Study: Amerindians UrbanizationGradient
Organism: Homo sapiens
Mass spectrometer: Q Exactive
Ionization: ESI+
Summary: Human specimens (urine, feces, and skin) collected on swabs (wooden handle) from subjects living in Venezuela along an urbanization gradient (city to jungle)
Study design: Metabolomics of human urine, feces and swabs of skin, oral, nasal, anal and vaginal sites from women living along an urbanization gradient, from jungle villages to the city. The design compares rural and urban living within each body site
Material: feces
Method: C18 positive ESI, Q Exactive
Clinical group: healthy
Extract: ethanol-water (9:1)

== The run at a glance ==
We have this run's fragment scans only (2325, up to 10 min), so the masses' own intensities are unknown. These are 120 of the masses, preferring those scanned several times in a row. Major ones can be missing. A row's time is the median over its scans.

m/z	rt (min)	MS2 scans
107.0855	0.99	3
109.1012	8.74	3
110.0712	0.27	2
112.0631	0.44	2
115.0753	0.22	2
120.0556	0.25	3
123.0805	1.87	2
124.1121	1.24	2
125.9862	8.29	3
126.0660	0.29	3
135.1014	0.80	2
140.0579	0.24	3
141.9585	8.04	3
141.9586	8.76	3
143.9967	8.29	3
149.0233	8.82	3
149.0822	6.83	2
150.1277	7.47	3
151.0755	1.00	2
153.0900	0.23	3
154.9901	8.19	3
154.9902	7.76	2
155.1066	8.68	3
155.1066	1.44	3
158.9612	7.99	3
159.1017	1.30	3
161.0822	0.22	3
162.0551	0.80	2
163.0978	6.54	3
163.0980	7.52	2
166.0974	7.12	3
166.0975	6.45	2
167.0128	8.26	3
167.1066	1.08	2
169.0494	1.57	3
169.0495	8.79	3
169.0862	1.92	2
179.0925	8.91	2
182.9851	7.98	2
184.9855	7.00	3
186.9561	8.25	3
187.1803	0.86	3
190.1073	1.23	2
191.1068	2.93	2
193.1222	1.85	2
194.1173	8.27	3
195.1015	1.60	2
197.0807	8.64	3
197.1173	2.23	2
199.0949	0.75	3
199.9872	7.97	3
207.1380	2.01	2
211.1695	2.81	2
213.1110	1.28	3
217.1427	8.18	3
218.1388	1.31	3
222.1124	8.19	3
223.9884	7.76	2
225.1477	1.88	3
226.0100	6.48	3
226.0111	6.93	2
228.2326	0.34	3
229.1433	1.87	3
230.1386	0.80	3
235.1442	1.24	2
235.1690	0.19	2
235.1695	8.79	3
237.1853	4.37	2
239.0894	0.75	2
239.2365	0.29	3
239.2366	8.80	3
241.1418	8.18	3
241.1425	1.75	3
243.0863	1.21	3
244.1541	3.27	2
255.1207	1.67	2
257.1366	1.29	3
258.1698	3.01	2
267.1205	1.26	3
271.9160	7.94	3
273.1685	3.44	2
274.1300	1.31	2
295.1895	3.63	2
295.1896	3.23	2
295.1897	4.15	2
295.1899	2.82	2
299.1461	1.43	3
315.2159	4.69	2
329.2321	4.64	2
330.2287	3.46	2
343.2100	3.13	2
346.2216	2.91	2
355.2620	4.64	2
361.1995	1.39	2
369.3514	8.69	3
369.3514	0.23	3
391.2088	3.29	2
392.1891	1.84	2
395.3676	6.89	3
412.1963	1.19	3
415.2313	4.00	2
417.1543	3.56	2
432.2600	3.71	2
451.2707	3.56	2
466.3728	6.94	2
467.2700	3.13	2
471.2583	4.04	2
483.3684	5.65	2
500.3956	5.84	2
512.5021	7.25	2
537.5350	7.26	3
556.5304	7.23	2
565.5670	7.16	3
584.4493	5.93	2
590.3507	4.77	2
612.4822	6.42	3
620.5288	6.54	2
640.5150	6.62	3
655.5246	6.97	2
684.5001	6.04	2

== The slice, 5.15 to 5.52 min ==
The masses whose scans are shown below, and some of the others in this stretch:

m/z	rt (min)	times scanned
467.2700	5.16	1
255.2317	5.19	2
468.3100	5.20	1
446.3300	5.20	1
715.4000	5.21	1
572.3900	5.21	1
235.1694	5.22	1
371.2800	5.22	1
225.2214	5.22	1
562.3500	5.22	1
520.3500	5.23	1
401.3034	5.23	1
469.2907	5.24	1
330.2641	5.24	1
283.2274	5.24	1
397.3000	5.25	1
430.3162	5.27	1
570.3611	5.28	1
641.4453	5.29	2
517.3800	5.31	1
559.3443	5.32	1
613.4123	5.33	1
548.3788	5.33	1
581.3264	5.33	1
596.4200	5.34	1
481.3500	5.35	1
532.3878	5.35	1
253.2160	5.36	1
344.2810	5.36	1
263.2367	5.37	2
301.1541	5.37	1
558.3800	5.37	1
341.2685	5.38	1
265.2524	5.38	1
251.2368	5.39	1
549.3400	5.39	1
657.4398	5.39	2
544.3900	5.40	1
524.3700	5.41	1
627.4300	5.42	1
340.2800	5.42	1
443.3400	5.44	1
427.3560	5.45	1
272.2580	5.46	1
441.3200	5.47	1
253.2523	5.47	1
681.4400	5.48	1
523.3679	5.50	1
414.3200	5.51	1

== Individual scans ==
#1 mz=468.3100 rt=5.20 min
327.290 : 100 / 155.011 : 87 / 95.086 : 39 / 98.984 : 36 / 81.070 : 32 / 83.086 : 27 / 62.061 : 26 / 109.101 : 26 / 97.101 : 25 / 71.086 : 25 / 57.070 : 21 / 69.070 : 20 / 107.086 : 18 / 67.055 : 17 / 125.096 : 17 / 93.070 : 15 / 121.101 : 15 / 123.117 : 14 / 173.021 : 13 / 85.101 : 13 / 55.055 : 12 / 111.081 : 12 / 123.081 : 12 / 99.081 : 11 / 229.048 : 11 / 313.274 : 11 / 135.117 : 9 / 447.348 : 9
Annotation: Lipid: LPE 17:0 (C22H46NO7P, [M+H]+).
Peaks:
  327.290 C20H39O3+
  313.274 C19H37O3+
  229.048 C6H14O7P+
  173.021 C3H10O6P+
  155.011 C3H8O5P+
  135.117 C10H15+
  123.117 C9H15+
  111.081 C7H11O+
  109.101 C8H13+
  107.086 C8H11+
  99.081 C6H11O+
  98.984 H4O4P+
  97.101 C7H13+
  95.086 C7H11+
  93.070 C7H9+
  85.101 C6H13+
  83.086 C6H11+
  81.070 C6H9+
  71.086 C5H11+
  69.070 C5H9+
  67.055 C5H7+
  62.061 C2H8NO+
  57.070 C4H9+
  55.055 C4H7+

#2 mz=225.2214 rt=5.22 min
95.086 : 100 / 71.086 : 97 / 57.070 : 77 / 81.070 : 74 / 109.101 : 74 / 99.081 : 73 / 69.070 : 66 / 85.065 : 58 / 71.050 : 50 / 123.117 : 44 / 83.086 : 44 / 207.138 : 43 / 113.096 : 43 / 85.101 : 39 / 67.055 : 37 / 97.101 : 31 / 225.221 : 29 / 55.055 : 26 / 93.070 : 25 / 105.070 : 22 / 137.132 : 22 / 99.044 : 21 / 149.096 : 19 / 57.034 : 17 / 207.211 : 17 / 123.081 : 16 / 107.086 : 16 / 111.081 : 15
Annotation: The ion is C15H29O+.
Peaks:
  225.221 precursor
  207.211 C15H27+
  137.132 C10H17+
  123.117 C9H15+
  113.096 C7H13O+
  111.081 C7H11O+
  109.101 C8H13+
  107.086 C8H11+
  99.081 C6H11O+
  97.101 C7H13+
  95.086 C7H11+
  93.070 C7H9+
  85.101 C6H13+
  85.065 C5H9O+
  83.086 C6H11+
  81.070 C6H9+
  71.086 C5H11+
  71.050 C4H7O+
  69.070 C5H9+
  67.055 C5H7+
  57.070 C4H9+
  57.034 C3H5O+
  55.055 C4H7+

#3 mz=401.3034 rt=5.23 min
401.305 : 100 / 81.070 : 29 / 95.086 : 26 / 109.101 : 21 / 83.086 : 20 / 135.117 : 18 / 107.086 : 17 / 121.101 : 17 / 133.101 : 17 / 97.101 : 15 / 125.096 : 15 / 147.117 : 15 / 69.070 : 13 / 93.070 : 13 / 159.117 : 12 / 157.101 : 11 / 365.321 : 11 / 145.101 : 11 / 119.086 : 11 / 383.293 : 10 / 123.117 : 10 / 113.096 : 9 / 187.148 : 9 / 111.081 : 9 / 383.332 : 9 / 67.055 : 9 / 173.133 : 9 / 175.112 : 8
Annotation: Tentative composition C26H41O3+.
Peaks:
  401.305 precursor
  187.148 C14H19+
  175.112 C12H15O+
  173.133 C13H17+
  159.117 C12H15+
  157.101 C12H13+
  147.117 C11H15+
  145.101 C11H13+
  135.117 C10H15+
  123.117 C9H15+
  119.086 C9H11+
  113.096 C7H13O+
  111.081 C7H11O+
  109.101 C8H13+
  107.086 C8H11+
  97.101 C7H13+
  95.086 C7H11+
  93.070 C7H9+
  83.086 C6H11+
  81.070 C6H9+
  69.070 C5H9+
  67.055 C5H7+
Structure candidates for C26H40O3 [M+H]+, most likely first:
  Inecalcitol, CC(CC#CC(C)(C)O)C1CCC2C(=CC=C3CC(O)CC(O)C3)CCCC21C: 0.21
  CCC(=O)CCC(C)C1CCC2C3C(=O)C=C4CC(O)CCC4(C)C3CCC12C (in silico): 0.05
  CC(=O)C(C)CC(C)C1CCC2C3C(=O)CC4CC(=O)CCC4(C)C3CCC12C: 0.05
  CC=C1C(=O)C2C(CCC3(C)C(C(C)CCC=O)CCC23)C2(C)CCC(O)CC12: 0.04
  not listed: 0.65

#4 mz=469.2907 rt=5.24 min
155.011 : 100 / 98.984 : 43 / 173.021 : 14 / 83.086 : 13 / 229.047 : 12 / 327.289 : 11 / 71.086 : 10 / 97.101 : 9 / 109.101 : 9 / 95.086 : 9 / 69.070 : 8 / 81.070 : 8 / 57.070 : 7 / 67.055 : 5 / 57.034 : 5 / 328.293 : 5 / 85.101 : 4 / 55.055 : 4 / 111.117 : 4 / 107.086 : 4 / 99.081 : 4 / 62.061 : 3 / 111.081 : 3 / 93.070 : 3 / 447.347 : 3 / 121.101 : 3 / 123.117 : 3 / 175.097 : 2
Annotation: Lipid LPG O-16:1 (C22H45O8P, [M+H]+); chains and positions are not fixed.
Peaks:
  327.289 C20H39O3+
  229.047 C6H14O7P+
  173.021 C3H10O6P+
  155.011 C3H8O5P+
  109.101 C8H13+
  98.984 H4O4P+
  97.101 C7H13+
  95.086 C7H11+
  85.101 C6H13+
  83.086 C6H11+
  81.070 C6H9+
  71.086 C5H11+
  69.070 C5H9+
  67.055 C5H7+
  57.070 C4H9+
  57.034 C3H5O+

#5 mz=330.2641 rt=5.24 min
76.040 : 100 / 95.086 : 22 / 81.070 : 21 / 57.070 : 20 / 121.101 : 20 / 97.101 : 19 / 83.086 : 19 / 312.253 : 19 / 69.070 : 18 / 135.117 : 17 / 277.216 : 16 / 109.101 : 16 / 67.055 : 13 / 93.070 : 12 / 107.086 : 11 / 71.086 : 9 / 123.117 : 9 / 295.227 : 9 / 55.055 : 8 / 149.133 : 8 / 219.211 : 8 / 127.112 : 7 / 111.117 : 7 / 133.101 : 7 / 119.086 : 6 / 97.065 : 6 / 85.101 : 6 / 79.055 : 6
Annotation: The ion is C18H36NO4+.
Peaks:
  312.253 C18H34NO3+
  295.227 C18H31O3+
  277.216 C18H29O2+
  219.211 C16H27+
  149.133 C11H17+
  135.117 C10H15+
  127.112 C8H15O+
  123.117 C9H15+
  119.086 C9H11+
  111.117 C8H15+
  109.101 C8H13+
  107.086 C8H11+
  97.101 C7H13+
  97.065 C6H9O+
  95.086 C7H11+
  93.070 C7H9+
  85.101 C6H13+
  83.086 C6H11+
  81.070 C6H9+
  79.055 C6H7+
  76.040 C2H6NO2+
  71.086 C5H11+
  69.070 C5H9+
  67.055 C5H7+
  57.070 C4H9+
  55.055 C4H7+

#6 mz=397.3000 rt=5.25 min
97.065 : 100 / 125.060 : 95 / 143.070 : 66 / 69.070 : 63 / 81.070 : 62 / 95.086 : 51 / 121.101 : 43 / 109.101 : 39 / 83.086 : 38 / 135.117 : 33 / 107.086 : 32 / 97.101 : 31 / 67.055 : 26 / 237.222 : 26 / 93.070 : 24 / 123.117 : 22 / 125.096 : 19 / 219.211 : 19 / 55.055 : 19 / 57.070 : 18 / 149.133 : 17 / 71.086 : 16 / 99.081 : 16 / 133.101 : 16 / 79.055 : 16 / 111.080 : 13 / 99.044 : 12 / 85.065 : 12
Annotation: Fragments with one fitting formula: 149.133 C11H17+, 143.070 C7H11O3+, 135.117 C10H15+, 125.060 C7H9O2+, 123.117 C9H15+, 109.101 C8H13+, 107.086 C8H11+, 99.081 C6H11O+, 99.044 C5H7O2+, 97.101 C7H13+, 97.065 C6H9O+, 95.086 C7H11+, 93.070 C7H9+, 85.065 C5H9O+, 83.086 C6H11+, 81.070 C6H9+, 79.055 C6H7+, 71.086 C5H11+, 69.070 C5H9+, 67.055 C5H7+, 57.070 C4H9+, 55.055 C4H7+.

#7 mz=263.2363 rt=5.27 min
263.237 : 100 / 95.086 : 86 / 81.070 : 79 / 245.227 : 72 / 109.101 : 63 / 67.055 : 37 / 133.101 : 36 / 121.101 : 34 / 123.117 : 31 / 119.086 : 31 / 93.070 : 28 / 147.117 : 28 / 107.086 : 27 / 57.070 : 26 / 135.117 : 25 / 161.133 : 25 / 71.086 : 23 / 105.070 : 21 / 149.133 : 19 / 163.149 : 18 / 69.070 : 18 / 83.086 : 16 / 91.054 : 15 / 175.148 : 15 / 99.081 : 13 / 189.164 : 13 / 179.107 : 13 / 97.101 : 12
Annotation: The ion is C18H31O+.
Peaks:
  263.237 precursor
  245.227 C18H29+
  189.164 C14H21+
  175.148 C13H19+
  163.149 C12H19+
  161.133 C12H17+
  149.133 C11H17+
  147.117 C11H15+
  135.117 C10H15+
  123.117 C9H15+
  119.086 C9H11+
  109.101 C8H13+
  107.086 C8H11+
  105.070 C8H9+
  99.081 C6H11O+
  97.101 C7H13+
  95.086 C7H11+
  93.070 C7H9+
  91.054 C7H7+
  83.086 C6H11+
  81.070 C6H9+
  71.086 C5H11+
  69.070 C5H9+
  67.055 C5H7+
  57.070 C4H9+

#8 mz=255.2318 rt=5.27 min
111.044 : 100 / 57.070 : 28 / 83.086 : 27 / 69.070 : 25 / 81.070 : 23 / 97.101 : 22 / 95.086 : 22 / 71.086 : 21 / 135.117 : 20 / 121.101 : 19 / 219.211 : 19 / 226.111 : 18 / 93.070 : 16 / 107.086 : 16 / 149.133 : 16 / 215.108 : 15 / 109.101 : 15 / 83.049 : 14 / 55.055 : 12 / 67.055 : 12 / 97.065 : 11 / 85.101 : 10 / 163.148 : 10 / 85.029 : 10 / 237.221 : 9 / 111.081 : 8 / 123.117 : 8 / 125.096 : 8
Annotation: The ion is C16H31O2+.
Peaks:
  237.221 C16H29O+
  219.211 C16H27+
  135.117 C10H15+
  123.117 C9H15+
  111.081 C7H11O+
  109.101 C8H13+
  107.086 C8H11+
  97.101 C7H13+
  97.065 C6H9O+
  95.086 C7H11+
  93.070 C7H9+
  85.101 C6H13+
  85.029 C4H5O2+
  83.086 C6H11+
  83.049 C5H7O+
  81.070 C6H9+
  71.086 C5H11+
  69.070 C5H9+
  67.055 C5H7+
  57.070 C4H9+
  55.055 C4H7+

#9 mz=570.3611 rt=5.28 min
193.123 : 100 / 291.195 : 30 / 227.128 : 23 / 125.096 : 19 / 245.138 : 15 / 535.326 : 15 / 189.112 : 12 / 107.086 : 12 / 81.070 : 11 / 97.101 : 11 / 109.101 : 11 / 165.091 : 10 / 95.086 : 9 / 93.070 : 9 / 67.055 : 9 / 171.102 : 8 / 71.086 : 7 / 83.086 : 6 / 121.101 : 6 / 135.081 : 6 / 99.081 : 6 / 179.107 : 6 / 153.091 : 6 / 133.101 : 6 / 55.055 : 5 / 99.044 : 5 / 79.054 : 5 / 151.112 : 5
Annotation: The ion is C28H53NNaO9+. Another ion of the same compound would help confirm this.
Peaks:
  291.195 C18H27O3+
  245.138 C12H21O5+
  227.128 C12H19O4+
  193.123 C12H17O2+
  189.112 C9H17O4+
  179.107 C11H15O2+
  171.102 C9H15O3+
  165.091 C10H13O2+
  153.091 C9H13O2+
  151.112 C10H15O+
  109.101 C8H13+
  107.086 C8H11+
  99.081 C6H11O+
  99.044 C5H7O2+
  97.101 C7H13+
  95.086 C7H11+
  93.070 C7H9+
  83.086 C6H11+
  81.070 C6H9+
  79.054 C6H7+
  71.086 C5H11+
  67.055 C5H7+
  55.055 C4H7+

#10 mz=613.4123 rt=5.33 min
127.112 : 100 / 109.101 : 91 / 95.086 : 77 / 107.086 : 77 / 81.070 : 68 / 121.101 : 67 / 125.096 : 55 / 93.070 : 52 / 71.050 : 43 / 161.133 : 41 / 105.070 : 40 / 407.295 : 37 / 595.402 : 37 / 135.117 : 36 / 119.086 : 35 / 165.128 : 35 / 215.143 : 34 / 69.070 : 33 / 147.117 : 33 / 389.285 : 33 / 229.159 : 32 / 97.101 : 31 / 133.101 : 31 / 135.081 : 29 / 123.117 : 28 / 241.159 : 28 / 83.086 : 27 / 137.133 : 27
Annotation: The ion is C37H57O7+.
Peaks:
  595.402 C37H55O6+
  407.295 C28H39O2+
  389.285 C28H37O+
  241.159 C17H21O+
  229.159 C16H21O+
  215.143 C15H19O+
  165.128 C11H17O+
  161.133 C12H17+
  147.117 C11H15+
  137.133 C10H17+
  135.117 C10H15+
  127.112 C8H15O+
  123.117 C9H15+
  119.086 C9H11+
  109.101 C8H13+
  107.086 C8H11+
  105.070 C8H9+
  97.101 C7H13+
  95.086 C7H11+
  93.070 C7H9+
  83.086 C6H11+
  81.070 C6H9+
  71.050 C4H7O+
  69.070 C5H9+

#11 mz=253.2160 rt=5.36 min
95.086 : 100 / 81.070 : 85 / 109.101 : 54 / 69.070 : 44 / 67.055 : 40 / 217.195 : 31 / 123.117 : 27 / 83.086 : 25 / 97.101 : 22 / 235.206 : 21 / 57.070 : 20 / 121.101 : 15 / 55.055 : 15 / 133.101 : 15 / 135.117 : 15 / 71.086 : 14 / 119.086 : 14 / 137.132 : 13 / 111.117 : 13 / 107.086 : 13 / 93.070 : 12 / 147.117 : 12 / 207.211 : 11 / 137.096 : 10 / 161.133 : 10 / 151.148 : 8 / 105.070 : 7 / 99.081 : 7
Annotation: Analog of FA 18:1; mass difference -30.0470, -C2H6. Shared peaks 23, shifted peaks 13. Formula C16H28O2, [M+H]+. The scaffold is a hypothesis.
Peaks:
  235.206 C16H27O+
  217.195 C16H25+
  151.148 C11H19+
  137.132 C10H17+
  137.096 C9H13O+
  135.117 C10H15+
  123.117 C9H15+
  119.086 C9H11+
  111.117 C8H15+
  109.101 C8H13+
  107.086 C8H11+
  105.070 C8H9+
  99.081 C6H11O+
  97.101 C7H13+
  95.086 C7H11+
  93.070 C7H9+
  83.086 C6H11+
  81.070 C6H9+
  71.086 C5H11+
  69.070 C5H9+
  67.055 C5H7+
  57.070 C4H9+
  55.055 C4H7+

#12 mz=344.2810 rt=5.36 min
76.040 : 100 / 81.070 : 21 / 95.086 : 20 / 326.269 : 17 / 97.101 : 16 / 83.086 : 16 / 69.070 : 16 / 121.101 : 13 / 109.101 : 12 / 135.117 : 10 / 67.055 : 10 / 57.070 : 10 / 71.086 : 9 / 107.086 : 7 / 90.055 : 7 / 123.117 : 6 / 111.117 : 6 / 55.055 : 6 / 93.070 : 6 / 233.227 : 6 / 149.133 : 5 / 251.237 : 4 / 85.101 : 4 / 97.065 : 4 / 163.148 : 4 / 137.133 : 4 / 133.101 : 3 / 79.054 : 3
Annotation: The ion is C19H38NO4+.
Peaks:
  326.269 C19H36NO3+
  251.237 C17H31O+
  233.227 C17H29+
  149.133 C11H17+
  135.117 C10H15+
  123.117 C9H15+
  111.117 C8H15+
  109.101 C8H13+
  107.086 C8H11+
  97.101 C7H13+
  97.065 C6H9O+
  95.086 C7H11+
  93.070 C7H9+
  90.055 C3H8NO2+
  85.101 C6H13+
  83.086 C6H11+
  81.070 C6H9+
  76.040 C2H6NO2+
  71.086 C5H11+
  69.070 C5H9+
  67.055 C5H7+
  57.070 C4H9+
  55.055 C4H7+

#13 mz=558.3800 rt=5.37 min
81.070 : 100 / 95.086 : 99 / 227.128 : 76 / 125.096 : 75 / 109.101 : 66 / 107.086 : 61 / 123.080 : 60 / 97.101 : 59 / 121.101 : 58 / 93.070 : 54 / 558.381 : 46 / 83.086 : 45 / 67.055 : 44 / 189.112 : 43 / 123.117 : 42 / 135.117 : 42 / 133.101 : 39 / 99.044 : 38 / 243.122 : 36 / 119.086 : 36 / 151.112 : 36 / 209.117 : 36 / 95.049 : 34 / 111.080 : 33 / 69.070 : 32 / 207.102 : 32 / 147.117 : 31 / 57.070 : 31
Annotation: Tentative composition C33H52NO6+. Another ion of the same compound would help confirm this.
Peaks:
  558.381 precursor
  243.122 C12H19O5+
  227.128 C12H19O4+
  209.117 C12H17O3+
  207.102 C12H15O3+
  189.112 C9H17O4+
  151.112 C10H15O+
  147.117 C11H15+
  135.117 C10H15+
  123.117 C9H15+
  119.086 C9H11+
  111.080 C7H11O+
  109.101 C8H13+
  107.086 C8H11+
  99.044 C5H7O2+
  97.101 C7H13+
  95.086 C7H11+
  95.049 C6H7O+
  93.070 C7H9+
  83.086 C6H11+
  81.070 C6H9+
  69.070 C5H9+
  67.055 C5H7+
  57.070 C4H9+

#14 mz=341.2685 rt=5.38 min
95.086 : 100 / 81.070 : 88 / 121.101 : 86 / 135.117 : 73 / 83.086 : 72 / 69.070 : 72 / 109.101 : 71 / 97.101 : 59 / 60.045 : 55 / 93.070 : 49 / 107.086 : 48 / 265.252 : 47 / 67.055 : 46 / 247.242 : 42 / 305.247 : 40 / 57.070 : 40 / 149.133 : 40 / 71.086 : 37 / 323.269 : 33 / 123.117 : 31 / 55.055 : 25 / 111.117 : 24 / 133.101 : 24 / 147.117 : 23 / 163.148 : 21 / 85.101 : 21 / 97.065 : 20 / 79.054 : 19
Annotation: The ion is C20H37O4+.
Peaks:
  305.247 C20H33O2+
  265.252 C18H33O+
  247.242 C18H31+
  163.148 C12H19+
  149.133 C11H17+
  147.117 C11H15+
  135.117 C10H15+
  123.117 C9H15+
  111.117 C8H15+
  109.101 C8H13+
  107.086 C8H11+
  97.101 C7H13+
  97.065 C6H9O+
  95.086 C7H11+
  93.070 C7H9+
  85.101 C6H13+
  83.086 C6H11+
  81.070 C6H9+
  79.054 C6H7+
  71.086 C5H11+
  69.070 C5H9+
  67.055 C5H7+
  57.070 C4H9+
  55.055 C4H7+

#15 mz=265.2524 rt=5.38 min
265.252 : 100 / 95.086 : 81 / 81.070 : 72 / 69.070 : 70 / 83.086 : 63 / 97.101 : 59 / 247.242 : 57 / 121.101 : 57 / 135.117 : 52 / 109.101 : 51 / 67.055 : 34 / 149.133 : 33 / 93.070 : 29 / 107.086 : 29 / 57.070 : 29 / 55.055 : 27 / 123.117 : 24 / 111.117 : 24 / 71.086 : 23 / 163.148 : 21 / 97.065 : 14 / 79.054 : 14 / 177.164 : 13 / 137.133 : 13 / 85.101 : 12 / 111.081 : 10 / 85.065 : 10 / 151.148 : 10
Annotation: The ion is C18H33O+.
Peaks:
  265.252 precursor
  247.242 C18H31+
  177.164 C13H21+
  163.148 C12H19+
  151.148 C11H19+
  149.133 C11H17+
  137.133 C10H17+
  135.117 C10H15+
  123.117 C9H15+
  111.117 C8H15+
  111.081 C7H11O+
  109.101 C8H13+
  107.086 C8H11+
  97.101 C7H13+
  97.065 C6H9O+
  95.086 C7H11+
  93.070 C7H9+
  85.101 C6H13+
  85.065 C5H9O+
  83.086 C6H11+
  81.070 C6H9+
  79.054 C6H7+
  71.086 C5H11+
  69.070 C5H9+
  67.055 C5H7+
  57.070 C4H9+
  55.055 C4H7+

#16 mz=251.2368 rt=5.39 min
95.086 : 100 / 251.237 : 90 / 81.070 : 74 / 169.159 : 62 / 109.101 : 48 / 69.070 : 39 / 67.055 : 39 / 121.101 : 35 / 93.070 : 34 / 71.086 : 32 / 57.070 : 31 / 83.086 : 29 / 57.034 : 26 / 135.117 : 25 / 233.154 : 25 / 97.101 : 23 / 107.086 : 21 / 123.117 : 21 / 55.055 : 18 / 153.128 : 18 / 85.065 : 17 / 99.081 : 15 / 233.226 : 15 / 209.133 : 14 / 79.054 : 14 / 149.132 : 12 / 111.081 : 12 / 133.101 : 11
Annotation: The ion is C17H31O+.
Peaks:
  251.237 precursor
  233.226 C17H29+
  169.159 C11H21O+
  153.128 C10H17O+
  149.132 C11H17+
  135.117 C10H15+
  123.117 C9H15+
  111.081 C7H11O+
  109.101 C8H13+
  107.086 C8H11+
  99.081 C6H11O+
  97.101 C7H13+
  95.086 C7H11+
  93.070 C7H9+
  85.065 C5H9O+
  83.086 C6H11+
  81.070 C6H9+
  79.054 C6H7+
  71.086 C5H11+
  69.070 C5H9+
  67.055 C5H7+
  57.070 C4H9+
  57.034 C3H5O+
  55.055 C4H7+

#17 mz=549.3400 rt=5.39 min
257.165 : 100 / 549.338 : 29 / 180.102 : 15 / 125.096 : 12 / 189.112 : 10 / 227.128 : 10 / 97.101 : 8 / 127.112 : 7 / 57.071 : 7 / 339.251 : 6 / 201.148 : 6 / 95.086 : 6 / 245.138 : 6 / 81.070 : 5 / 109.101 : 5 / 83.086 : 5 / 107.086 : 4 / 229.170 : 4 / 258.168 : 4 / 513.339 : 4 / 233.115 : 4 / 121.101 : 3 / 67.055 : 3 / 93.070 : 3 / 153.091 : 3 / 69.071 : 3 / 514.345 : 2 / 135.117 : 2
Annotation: Tentative composition C29H50NaO8+. Another ion of the same compound would help confirm this. Some main peaks are unassigned, so the spectrum may be mixed.

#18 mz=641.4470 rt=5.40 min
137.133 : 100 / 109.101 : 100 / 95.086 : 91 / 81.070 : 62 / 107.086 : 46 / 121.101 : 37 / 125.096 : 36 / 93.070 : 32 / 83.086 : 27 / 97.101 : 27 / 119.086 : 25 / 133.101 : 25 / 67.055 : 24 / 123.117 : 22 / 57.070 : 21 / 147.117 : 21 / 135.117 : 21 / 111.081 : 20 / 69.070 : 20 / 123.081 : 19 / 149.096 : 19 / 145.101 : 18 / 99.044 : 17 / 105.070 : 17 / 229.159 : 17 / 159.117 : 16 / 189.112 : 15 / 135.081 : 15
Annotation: Tentative formulas, best first: C32H65O12+ 0.79. Top candidate: [M+H]+ of C32H64O12. If C32H65O12+: peaks explained: 229.159 C16H21O+, 189.112 C9H17O4+, 159.117 C12H15+, 147.117 C11H15+, 145.101 C11H13+, 137.133 C10H17+, 135.117 C10H15+, 123.117 C9H15+, 119.086 C9H11+, 111.081 C7H11O+, 109.101 C8H13+, 107.086 C8H11+, 105.070 C8H9+, 99.044 C5H7O2+, 97.101 C7H13+, 95.086 C7H11+, 93.070 C7H9+, 83.086 C6H11+, 81.070 C6H9+, 69.070 C5H9+, 67.055 C5H7+, 57.070 C4H9+.

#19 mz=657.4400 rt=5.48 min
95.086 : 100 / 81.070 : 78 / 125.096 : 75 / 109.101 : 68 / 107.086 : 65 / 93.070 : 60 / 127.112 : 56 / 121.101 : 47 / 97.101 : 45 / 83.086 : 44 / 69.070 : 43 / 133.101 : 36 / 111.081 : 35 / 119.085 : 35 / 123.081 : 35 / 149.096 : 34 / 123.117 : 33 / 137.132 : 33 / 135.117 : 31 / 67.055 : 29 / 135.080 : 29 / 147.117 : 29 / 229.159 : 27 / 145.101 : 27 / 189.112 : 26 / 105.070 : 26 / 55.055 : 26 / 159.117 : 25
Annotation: Tentative composition C33H61N4O9+. Another ion of the same compound would help confirm this.
Peaks:
  229.159 C16H21O+
  189.112 C9H17O4+
  159.117 C12H15+
  147.117 C11H15+
  145.101 C11H13+
  137.132 C10H17+
  135.117 C10H15+
  127.112 C8H15O+
  123.117 C9H15+
  119.085 C9H11+
  111.081 C7H11O+
  109.101 C8H13+
  107.086 C8H11+
  105.070 C8H9+
  97.101 C7H13+
  95.086 C7H11+
  93.070 C7H9+
  83.086 C6H11+
  81.070 C6H9+
  69.070 C5H9+
  67.055 C5H7+
  55.055 C4H7+

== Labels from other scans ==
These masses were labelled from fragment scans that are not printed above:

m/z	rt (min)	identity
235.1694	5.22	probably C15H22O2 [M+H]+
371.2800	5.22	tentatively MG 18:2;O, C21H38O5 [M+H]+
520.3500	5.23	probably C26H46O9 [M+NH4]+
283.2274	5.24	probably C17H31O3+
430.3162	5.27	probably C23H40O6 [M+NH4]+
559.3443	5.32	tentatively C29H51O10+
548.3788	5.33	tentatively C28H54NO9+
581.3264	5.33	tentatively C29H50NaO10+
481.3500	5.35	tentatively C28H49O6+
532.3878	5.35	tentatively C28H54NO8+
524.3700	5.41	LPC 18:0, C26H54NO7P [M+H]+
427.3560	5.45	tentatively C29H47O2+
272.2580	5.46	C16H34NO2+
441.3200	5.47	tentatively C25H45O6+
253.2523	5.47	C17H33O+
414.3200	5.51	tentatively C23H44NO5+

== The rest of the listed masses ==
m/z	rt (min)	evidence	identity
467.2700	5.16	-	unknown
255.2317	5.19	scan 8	C16H31O2+
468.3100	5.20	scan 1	LPE 17:0, C22H46NO7P [M+H]+
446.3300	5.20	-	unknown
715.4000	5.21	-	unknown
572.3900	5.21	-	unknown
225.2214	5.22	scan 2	C15H29O+
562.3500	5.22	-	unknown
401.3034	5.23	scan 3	tentatively C26H41O3+
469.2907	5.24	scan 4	LPG O-16:1, C22H45O8P [M+H]+
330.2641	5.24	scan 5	C18H36NO4+
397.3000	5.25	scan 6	unknown
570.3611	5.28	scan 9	probably C28H53NNaO9+
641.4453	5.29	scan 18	unknown
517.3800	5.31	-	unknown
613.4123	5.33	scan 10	C37H57O7+
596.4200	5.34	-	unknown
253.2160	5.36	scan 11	probably C16H28O2 [M+H]+
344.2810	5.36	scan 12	C19H38NO4+
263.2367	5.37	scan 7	C18H31O+
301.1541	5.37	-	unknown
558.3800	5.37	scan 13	tentatively C33H52NO6+
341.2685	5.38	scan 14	C20H37O4+
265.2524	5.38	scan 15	C18H33O+
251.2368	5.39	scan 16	C17H31O+
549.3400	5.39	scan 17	tentatively C29H50NaO8+ (the spectrum may be mixed)
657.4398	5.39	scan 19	tentatively C33H61N4O9+
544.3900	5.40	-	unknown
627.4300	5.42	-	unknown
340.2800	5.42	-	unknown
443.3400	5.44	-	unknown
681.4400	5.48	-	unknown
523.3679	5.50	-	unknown